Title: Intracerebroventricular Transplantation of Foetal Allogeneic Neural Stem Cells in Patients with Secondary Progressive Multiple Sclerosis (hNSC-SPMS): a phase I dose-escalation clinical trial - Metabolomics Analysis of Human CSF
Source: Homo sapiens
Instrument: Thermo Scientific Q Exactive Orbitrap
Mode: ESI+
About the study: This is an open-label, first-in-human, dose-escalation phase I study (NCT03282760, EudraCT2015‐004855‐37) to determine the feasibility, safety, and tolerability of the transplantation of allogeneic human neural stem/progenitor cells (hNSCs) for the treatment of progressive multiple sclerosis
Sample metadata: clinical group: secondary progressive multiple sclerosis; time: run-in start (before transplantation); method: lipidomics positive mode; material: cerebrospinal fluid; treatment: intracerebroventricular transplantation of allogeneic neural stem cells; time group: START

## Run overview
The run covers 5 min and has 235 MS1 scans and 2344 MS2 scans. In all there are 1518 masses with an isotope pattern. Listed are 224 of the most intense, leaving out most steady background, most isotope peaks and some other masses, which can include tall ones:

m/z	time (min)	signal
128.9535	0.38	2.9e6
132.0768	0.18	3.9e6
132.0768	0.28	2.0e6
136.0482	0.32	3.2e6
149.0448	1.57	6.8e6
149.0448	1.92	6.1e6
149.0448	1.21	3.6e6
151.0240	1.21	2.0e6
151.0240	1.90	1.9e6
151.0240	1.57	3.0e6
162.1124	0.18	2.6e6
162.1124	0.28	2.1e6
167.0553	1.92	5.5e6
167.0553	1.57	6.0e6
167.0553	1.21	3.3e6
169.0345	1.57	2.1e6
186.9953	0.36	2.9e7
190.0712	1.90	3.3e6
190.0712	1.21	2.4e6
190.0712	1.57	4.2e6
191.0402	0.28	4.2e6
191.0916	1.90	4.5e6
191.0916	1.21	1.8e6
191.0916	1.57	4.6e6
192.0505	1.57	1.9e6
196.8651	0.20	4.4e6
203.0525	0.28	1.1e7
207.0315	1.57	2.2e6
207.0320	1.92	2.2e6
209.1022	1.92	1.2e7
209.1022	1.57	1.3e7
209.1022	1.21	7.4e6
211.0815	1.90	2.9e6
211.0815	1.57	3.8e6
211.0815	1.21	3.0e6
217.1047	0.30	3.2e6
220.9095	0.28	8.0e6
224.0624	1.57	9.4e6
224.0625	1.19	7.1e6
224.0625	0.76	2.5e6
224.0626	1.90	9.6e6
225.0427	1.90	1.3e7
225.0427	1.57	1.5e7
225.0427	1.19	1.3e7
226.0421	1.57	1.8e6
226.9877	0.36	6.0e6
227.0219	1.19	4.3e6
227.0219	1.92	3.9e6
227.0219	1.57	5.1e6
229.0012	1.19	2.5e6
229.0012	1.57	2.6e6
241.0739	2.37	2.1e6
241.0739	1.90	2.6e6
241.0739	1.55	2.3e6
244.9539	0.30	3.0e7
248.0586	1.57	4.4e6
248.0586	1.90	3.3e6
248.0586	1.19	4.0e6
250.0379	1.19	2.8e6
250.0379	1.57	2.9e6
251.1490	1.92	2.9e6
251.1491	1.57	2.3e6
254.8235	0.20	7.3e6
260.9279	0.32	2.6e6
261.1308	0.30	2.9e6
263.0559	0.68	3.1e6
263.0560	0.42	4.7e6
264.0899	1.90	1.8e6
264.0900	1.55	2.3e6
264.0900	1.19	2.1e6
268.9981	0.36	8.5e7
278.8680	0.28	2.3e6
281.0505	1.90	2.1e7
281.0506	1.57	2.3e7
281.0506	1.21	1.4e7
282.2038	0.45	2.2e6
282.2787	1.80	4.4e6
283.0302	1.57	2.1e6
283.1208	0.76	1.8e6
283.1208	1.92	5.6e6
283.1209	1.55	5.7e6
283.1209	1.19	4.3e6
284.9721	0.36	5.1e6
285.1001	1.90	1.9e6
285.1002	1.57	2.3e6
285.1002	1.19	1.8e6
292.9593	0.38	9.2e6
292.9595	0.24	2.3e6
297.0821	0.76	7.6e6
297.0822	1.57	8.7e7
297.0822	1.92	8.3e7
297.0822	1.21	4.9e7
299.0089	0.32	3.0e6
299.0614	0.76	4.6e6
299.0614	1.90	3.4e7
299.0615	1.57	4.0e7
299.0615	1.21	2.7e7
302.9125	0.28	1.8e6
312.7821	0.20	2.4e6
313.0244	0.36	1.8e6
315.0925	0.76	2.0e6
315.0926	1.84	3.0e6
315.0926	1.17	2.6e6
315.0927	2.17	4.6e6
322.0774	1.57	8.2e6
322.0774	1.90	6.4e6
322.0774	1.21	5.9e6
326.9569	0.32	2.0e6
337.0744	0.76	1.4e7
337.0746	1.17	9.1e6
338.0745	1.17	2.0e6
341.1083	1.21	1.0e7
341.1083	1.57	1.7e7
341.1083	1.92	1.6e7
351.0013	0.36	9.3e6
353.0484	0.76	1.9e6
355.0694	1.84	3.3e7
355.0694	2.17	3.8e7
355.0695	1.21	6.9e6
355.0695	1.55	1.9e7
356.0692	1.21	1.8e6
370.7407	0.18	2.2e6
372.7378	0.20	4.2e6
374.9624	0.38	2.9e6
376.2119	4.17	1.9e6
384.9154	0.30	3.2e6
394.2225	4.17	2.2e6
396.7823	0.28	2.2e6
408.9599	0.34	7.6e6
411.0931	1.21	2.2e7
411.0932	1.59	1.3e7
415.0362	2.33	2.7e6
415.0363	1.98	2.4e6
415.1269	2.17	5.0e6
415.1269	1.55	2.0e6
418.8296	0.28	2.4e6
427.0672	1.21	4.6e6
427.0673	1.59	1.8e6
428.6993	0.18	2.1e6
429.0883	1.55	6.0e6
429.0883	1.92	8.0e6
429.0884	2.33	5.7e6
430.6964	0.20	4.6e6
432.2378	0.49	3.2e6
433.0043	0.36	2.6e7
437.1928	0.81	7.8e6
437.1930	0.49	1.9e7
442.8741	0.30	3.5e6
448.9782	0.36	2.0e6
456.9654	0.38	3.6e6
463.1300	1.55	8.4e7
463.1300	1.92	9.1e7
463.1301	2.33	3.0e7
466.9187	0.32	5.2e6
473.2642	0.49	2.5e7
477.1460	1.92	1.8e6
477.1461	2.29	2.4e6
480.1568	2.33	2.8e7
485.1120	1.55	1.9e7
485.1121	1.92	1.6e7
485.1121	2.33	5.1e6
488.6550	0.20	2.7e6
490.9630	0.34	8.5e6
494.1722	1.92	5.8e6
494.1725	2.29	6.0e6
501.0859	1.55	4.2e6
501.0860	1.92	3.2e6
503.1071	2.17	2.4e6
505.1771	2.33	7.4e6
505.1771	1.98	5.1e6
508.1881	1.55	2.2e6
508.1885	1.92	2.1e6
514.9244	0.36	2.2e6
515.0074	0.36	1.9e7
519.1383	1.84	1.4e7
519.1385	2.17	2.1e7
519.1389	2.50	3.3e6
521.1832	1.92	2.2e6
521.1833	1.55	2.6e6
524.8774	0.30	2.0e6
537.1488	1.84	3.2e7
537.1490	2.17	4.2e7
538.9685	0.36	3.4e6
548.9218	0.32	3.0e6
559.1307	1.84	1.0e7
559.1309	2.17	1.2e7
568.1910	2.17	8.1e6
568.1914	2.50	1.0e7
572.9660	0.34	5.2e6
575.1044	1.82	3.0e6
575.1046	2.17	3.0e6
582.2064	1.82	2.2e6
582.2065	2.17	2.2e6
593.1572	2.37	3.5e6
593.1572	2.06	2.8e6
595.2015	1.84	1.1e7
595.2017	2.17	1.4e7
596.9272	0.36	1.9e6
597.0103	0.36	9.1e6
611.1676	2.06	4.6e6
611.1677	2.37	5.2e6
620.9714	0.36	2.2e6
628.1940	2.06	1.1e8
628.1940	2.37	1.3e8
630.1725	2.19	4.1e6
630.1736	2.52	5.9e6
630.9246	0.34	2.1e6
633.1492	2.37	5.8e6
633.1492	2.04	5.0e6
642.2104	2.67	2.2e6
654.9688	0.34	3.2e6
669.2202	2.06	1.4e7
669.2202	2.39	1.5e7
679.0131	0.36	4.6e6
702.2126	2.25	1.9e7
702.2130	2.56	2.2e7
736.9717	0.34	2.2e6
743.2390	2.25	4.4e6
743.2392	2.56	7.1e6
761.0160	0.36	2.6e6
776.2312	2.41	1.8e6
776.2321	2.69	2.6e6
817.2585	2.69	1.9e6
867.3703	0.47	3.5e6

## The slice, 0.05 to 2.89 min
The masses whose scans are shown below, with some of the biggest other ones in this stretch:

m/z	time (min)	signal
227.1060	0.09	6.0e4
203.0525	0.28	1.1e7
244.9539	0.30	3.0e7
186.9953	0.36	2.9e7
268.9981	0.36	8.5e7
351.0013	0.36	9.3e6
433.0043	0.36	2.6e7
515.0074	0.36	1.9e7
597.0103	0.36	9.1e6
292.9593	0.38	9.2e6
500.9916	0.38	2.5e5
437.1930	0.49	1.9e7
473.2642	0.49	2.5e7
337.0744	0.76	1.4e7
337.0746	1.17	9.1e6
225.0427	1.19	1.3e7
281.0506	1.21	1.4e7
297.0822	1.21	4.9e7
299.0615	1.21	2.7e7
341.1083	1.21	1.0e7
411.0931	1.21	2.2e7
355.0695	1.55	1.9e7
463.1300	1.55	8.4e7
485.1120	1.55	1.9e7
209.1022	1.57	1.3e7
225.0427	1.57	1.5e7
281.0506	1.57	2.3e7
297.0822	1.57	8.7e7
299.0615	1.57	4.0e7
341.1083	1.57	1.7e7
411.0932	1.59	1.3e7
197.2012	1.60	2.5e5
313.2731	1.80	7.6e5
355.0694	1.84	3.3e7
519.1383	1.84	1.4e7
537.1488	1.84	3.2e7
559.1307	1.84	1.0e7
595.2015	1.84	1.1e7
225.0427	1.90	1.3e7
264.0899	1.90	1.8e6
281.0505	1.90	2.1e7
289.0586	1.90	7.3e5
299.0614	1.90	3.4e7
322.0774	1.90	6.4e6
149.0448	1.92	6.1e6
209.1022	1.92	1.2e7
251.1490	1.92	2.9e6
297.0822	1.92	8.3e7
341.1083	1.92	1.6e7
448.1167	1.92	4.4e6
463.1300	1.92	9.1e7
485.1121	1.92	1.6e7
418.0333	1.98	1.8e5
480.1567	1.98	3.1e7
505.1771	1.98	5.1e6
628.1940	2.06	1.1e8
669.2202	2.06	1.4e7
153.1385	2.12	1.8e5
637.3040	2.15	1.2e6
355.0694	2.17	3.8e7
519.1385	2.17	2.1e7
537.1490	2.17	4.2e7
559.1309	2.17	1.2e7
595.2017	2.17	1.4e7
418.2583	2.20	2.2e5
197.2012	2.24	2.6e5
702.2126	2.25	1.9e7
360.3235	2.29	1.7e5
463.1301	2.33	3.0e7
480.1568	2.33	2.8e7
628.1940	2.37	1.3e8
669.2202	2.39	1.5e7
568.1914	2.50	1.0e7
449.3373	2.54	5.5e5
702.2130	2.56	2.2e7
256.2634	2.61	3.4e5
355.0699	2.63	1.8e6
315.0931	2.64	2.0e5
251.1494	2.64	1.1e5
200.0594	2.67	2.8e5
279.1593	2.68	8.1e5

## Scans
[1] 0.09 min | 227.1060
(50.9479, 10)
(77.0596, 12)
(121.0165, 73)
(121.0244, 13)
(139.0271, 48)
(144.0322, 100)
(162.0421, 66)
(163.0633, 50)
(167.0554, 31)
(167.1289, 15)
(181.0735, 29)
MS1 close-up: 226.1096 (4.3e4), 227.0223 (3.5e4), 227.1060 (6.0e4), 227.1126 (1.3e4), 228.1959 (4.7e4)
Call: Formula: undetermined. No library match. The spectrum may be mixed.

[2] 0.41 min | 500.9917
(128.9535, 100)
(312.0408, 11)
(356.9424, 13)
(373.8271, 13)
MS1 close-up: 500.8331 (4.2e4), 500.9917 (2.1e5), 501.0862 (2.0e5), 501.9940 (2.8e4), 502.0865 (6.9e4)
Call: Likely inorganic or metal-containing ion. Confidence 0.65. The spectrum may be mixed.

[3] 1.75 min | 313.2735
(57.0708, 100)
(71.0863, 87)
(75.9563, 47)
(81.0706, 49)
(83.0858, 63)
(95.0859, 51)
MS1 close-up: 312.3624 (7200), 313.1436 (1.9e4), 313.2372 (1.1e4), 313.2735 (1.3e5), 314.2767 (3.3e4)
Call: Ion formula C19H37O3+; adduct and structure open. Confidence 0.99.
Assigned peaks:
  57.0708 = C4H9+
  71.0863 = C5H11+
  81.0706 = C6H9+
  83.0858 = C6H11+
  95.0859 = C7H11+

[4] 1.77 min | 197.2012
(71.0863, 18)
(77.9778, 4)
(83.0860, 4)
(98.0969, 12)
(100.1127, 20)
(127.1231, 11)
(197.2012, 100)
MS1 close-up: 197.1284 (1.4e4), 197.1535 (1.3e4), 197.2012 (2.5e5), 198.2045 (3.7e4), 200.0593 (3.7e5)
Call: Ion formula C12H25N2+; adduct and structure open. Confidence 0.99.
Assigned peaks:
  71.0863 = C5H11+
  83.0860 = C6H11+
  98.0969 = C6H12N+ (C6H13N lost)
  100.1127 = C6H14N+ (C6H11N lost)
  127.1231 = C7H15N2+ (C5H10 lost)
  197.2012 = C12H25N2+ precursor

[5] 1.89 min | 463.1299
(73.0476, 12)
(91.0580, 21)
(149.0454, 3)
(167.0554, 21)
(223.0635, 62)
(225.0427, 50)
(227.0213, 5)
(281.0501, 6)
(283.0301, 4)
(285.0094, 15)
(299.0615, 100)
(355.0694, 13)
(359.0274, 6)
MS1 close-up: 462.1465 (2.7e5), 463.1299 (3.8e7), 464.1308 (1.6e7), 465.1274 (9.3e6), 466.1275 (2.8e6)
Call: Likely siloxane background ion. Confidence 0.90.

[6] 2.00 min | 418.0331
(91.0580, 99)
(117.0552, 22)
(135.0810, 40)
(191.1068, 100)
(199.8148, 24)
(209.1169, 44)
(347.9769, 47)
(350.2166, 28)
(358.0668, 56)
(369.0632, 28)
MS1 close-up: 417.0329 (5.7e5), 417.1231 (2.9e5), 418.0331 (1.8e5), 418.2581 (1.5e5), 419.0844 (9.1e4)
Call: Formula: undetermined. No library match. The spectrum may be mixed.

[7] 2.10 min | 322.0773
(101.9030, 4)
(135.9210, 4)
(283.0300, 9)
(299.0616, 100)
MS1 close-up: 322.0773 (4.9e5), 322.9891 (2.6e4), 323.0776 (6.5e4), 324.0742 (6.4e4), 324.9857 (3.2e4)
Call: Likely siloxane background ion. This scan alone may not settle the call. Confidence 0.93.

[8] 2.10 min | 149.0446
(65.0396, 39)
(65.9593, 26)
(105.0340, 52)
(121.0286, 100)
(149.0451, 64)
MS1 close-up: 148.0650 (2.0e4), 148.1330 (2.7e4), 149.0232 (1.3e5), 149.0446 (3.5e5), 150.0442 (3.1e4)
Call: Ion formula probably C5H9O5+. This scan alone may not settle the call.

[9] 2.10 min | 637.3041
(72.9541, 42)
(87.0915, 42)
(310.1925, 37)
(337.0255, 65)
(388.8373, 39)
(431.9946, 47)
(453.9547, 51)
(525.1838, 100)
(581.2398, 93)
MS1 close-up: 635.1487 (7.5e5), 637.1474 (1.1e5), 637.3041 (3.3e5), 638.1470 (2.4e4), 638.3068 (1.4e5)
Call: Ion formula probably C23H46N6NaO13+. This scan alone may not settle the call.

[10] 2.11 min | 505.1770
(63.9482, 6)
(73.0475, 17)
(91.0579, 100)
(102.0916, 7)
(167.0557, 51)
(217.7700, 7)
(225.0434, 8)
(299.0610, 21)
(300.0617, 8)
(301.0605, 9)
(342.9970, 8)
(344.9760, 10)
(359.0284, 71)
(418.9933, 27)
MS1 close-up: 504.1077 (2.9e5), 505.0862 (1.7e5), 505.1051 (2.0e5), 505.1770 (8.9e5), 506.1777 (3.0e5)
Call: Likely siloxane background ion. Confidence 0.95.

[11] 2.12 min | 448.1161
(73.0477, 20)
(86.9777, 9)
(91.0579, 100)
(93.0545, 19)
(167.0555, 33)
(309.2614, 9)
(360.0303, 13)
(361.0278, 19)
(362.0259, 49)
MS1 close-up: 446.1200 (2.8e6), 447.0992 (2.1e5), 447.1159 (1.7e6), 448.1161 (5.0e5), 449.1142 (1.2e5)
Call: Likely metal adduct ion. Confidence 0.54.

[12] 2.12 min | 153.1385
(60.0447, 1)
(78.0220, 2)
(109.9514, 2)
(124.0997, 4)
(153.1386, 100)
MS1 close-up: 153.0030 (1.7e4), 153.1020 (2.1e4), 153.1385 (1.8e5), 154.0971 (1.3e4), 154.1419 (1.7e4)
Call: Ion formula probably C9H17N2+.

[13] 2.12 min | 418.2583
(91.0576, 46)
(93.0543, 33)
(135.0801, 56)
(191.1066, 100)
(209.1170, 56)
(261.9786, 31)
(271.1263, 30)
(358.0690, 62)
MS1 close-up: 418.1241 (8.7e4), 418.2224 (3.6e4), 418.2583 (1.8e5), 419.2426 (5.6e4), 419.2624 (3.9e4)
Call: Ion C24H36NO5+, likely [M+NH4]+ of C24H32O5; structure open. Confidence 0.85.
Assigned peaks:
  93.0543 = C3H9O3+
  135.0801 = C9H11O+
  191.1066 = C12H15O2+
  209.1170 = C12H17O3+
Candidates for C24H32O5 [M+NH4]+, with the chance of each:
  CC(C)OCC(O)COc1ccc(C(C)(C)c2ccc(OCC3CO3)cc2)cc1 (in silico) (0.09)
  CCCOCC(O)COc1ccc(C(C)(C)c2ccc(OCC3CO3)cc2)cc1 (0.05)
  none of these (0.86)

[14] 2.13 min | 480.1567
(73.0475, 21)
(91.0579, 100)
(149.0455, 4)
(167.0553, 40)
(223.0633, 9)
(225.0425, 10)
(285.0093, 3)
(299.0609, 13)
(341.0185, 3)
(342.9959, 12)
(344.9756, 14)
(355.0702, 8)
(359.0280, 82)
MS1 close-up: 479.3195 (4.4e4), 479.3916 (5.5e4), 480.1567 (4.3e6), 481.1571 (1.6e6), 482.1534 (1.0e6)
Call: Likely siloxane background ion. Confidence 0.95.

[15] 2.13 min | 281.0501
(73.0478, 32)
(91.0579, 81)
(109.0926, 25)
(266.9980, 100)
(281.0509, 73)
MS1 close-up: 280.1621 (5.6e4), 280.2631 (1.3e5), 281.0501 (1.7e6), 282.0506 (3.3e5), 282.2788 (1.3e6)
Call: Likely siloxane background ion. Confidence 0.95.

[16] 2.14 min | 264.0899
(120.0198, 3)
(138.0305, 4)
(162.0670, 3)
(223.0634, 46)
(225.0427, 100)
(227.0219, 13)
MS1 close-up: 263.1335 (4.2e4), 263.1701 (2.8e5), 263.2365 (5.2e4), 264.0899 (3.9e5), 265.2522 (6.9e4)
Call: Likely siloxane background ion. Confidence 0.95.

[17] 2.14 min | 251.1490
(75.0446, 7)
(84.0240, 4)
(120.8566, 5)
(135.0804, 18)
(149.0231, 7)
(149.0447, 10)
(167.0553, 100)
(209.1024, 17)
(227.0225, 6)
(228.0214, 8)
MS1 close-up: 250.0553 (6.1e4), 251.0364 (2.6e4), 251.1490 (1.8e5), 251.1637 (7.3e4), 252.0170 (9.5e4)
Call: Mass differences fit C3H6 to 209.1024. Formula: undetermined. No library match.

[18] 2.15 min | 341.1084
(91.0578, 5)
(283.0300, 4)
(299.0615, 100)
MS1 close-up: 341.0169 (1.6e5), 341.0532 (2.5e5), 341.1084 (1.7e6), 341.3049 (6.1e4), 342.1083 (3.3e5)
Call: Likely siloxane background ion. Confidence 0.95.

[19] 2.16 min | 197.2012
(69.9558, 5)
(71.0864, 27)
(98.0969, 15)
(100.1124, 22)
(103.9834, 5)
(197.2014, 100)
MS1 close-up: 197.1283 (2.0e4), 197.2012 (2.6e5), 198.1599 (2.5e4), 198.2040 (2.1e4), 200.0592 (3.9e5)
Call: Ion formula probably C12H25N2+. Confidence 0.81.
Assigned peaks:
  71.0864 = C5H11+
  98.0969 = C6H12N+ (C6H13N lost)
  100.1124 = C6H14N+ (C6H11N lost)
  197.2014 = C12H25N2+ precursor

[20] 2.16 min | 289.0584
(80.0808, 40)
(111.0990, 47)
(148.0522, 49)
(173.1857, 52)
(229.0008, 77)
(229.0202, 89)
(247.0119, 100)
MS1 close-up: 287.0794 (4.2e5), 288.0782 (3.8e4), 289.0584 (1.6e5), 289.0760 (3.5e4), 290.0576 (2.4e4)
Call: Ion formula probably C11H14ClN2O5+. This scan alone may not settle the call. Much of the strong signal is not assigned to this ion.

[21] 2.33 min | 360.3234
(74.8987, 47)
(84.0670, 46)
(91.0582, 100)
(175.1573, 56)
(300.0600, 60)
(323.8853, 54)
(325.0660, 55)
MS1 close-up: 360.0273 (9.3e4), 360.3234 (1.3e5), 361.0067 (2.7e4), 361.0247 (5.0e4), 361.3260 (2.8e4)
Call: Ion formula C22H43NNaO+; adduct and structure open. This ion alone may not settle the call. Much of the strong signal is not assigned to this ion. The spectrum may be mixed.

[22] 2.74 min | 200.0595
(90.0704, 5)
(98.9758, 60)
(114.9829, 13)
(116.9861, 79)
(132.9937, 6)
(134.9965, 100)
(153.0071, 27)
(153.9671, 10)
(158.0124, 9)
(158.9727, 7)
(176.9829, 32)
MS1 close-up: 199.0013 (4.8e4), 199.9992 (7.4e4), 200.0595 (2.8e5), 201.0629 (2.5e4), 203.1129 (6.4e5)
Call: Likely calcium adduct ion: CaC8H13N2Na+. Confidence 0.68.

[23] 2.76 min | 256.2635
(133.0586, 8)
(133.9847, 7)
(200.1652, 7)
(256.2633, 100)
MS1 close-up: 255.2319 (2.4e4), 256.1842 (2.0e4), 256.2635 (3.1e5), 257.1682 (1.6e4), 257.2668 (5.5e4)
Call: Ion formula probably C16H34NO+.

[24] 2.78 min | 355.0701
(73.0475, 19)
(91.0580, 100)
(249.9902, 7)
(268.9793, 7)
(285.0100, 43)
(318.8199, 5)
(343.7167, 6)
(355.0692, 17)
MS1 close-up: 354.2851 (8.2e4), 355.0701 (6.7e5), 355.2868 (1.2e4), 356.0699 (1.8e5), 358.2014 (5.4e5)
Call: Likely siloxane background ion. Confidence 0.95.

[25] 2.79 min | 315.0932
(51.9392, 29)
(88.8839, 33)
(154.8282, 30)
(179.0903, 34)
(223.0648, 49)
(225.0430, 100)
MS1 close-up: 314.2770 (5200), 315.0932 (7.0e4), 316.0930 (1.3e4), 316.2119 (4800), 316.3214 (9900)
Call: Likely siloxane background ion. This scan alone may not settle the call. Confidence 0.93.

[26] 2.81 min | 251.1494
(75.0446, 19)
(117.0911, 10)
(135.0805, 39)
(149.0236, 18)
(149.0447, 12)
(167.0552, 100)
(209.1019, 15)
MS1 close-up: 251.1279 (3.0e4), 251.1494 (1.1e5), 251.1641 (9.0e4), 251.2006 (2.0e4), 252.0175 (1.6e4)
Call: Formula: undetermined. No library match. The spectrum may be mixed.

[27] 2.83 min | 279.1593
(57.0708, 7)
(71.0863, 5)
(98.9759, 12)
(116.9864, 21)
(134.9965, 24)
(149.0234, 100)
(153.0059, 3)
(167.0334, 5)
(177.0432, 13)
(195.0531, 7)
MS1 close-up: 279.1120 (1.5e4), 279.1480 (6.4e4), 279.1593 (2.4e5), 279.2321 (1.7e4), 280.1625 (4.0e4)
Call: [M+H]+ of C16H22O4; best candidate, uncertain: MEHP, CCCCC(CC)COC(=O)c1ccccc1C(=O)O. Confidence 0.55. Likely class: Benzene and substituted derivatives.
Assigned peaks:
  57.0708 = C4H9+
  71.0863 = C5H11+
  149.0234 = C8H5O3+
Candidates for C16H22O4 [M+H]+, with the chance of each:
  MEHP, CCCCC(CC)COC(=O)c1ccccc1C(=O)O (0.55)
  Dibutyl phthalate, CCCCOC(=O)c1ccccc1C(=O)OCCCC (0.08)
  Octyl hydrogen phthalate, CCCCCCCCOC(=O)c1ccccc1C(=O)O (0.06)
  Diisobutyl phthalate, CC(C)COC(=O)c1ccccc1C(=O)OCC(C)C (0.04)
  none of these (0.27)

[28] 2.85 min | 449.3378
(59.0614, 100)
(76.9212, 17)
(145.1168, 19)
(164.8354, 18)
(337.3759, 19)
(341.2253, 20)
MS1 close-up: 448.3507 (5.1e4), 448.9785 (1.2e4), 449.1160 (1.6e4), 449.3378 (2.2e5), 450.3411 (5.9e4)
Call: Ion formula probably C26H45N2O4+. Confidence 0.51.
Assigned peaks:
  59.0614 = C2H7N2+

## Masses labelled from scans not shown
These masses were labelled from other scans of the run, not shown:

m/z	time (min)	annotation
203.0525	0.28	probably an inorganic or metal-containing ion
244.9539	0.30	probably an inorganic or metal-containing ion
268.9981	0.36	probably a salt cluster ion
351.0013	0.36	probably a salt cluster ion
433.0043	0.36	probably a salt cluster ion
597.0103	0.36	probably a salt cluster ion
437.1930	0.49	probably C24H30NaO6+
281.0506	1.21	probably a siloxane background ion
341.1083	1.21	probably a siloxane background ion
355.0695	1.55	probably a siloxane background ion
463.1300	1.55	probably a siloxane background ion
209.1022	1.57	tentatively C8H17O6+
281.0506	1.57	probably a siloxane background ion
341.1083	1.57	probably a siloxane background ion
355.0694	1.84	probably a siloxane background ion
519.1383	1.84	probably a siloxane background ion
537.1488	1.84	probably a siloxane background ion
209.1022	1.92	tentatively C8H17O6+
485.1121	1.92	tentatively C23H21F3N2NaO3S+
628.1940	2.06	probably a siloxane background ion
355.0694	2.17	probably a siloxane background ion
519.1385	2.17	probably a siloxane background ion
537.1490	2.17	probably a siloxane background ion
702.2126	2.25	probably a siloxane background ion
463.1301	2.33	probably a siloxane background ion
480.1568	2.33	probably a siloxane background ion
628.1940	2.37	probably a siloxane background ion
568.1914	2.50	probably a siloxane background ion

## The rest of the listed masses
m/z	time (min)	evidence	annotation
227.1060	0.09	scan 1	unassigned
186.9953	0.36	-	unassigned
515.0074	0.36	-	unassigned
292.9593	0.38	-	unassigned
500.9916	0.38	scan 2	probably an inorganic or metal-containing ion
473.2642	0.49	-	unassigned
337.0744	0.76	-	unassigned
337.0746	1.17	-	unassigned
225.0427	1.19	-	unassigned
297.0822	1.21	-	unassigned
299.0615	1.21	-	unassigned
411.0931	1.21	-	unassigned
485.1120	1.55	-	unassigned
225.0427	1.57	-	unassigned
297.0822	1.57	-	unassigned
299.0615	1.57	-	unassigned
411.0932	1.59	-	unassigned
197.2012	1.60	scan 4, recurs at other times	C12H25N2+ (perhaps background, or a peak's tail)
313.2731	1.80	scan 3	C19H37O3+
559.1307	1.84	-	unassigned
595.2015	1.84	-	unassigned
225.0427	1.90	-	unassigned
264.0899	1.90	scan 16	probably a siloxane background ion
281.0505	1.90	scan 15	probably a siloxane background ion
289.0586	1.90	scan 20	tentatively C11H14ClN2O5+ (the spectrum may be mixed)
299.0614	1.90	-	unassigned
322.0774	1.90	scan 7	probably a siloxane background ion
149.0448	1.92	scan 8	tentatively C5H9O5+
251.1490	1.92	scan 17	unassigned
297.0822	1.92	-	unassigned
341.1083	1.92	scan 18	probably a siloxane background ion
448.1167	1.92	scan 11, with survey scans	probably an isotope peak of 445.1195
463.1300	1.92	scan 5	probably a siloxane background ion
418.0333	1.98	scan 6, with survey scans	probably an isotope peak of 415.0363
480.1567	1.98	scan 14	probably a siloxane background ion
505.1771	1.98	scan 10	probably a siloxane background ion
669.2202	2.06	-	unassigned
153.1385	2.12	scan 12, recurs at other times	tentatively C9H17N2+ (perhaps background, or a peak's tail)
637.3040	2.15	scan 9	tentatively C23H46N6NaO13+
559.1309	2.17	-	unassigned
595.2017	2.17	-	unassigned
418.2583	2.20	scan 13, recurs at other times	probably C24H32O5 [M+NH4]+ (perhaps background, or a peak's tail)
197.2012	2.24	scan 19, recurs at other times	tentatively C12H25N2+ (perhaps background, or a peak's tail)
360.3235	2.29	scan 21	probably C22H43NNaO+ (the spectrum may be mixed)
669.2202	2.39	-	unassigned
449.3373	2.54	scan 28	tentatively C26H45N2O4+
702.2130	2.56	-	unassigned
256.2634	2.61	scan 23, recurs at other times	tentatively C16H34NO+ (perhaps background, or a peak's tail)
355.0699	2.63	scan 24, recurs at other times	probably a siloxane background ion (perhaps background, or a peak's tail)
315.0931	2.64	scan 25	probably a siloxane background ion
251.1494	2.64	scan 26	unassigned
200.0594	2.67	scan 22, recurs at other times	probably a calcium adduct ion (perhaps background, or a peak's tail)
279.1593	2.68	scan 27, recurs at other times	tentatively MEHP, C16H22O4 [M+H]+, usually a lab contaminant (perhaps background, or a peak's tail)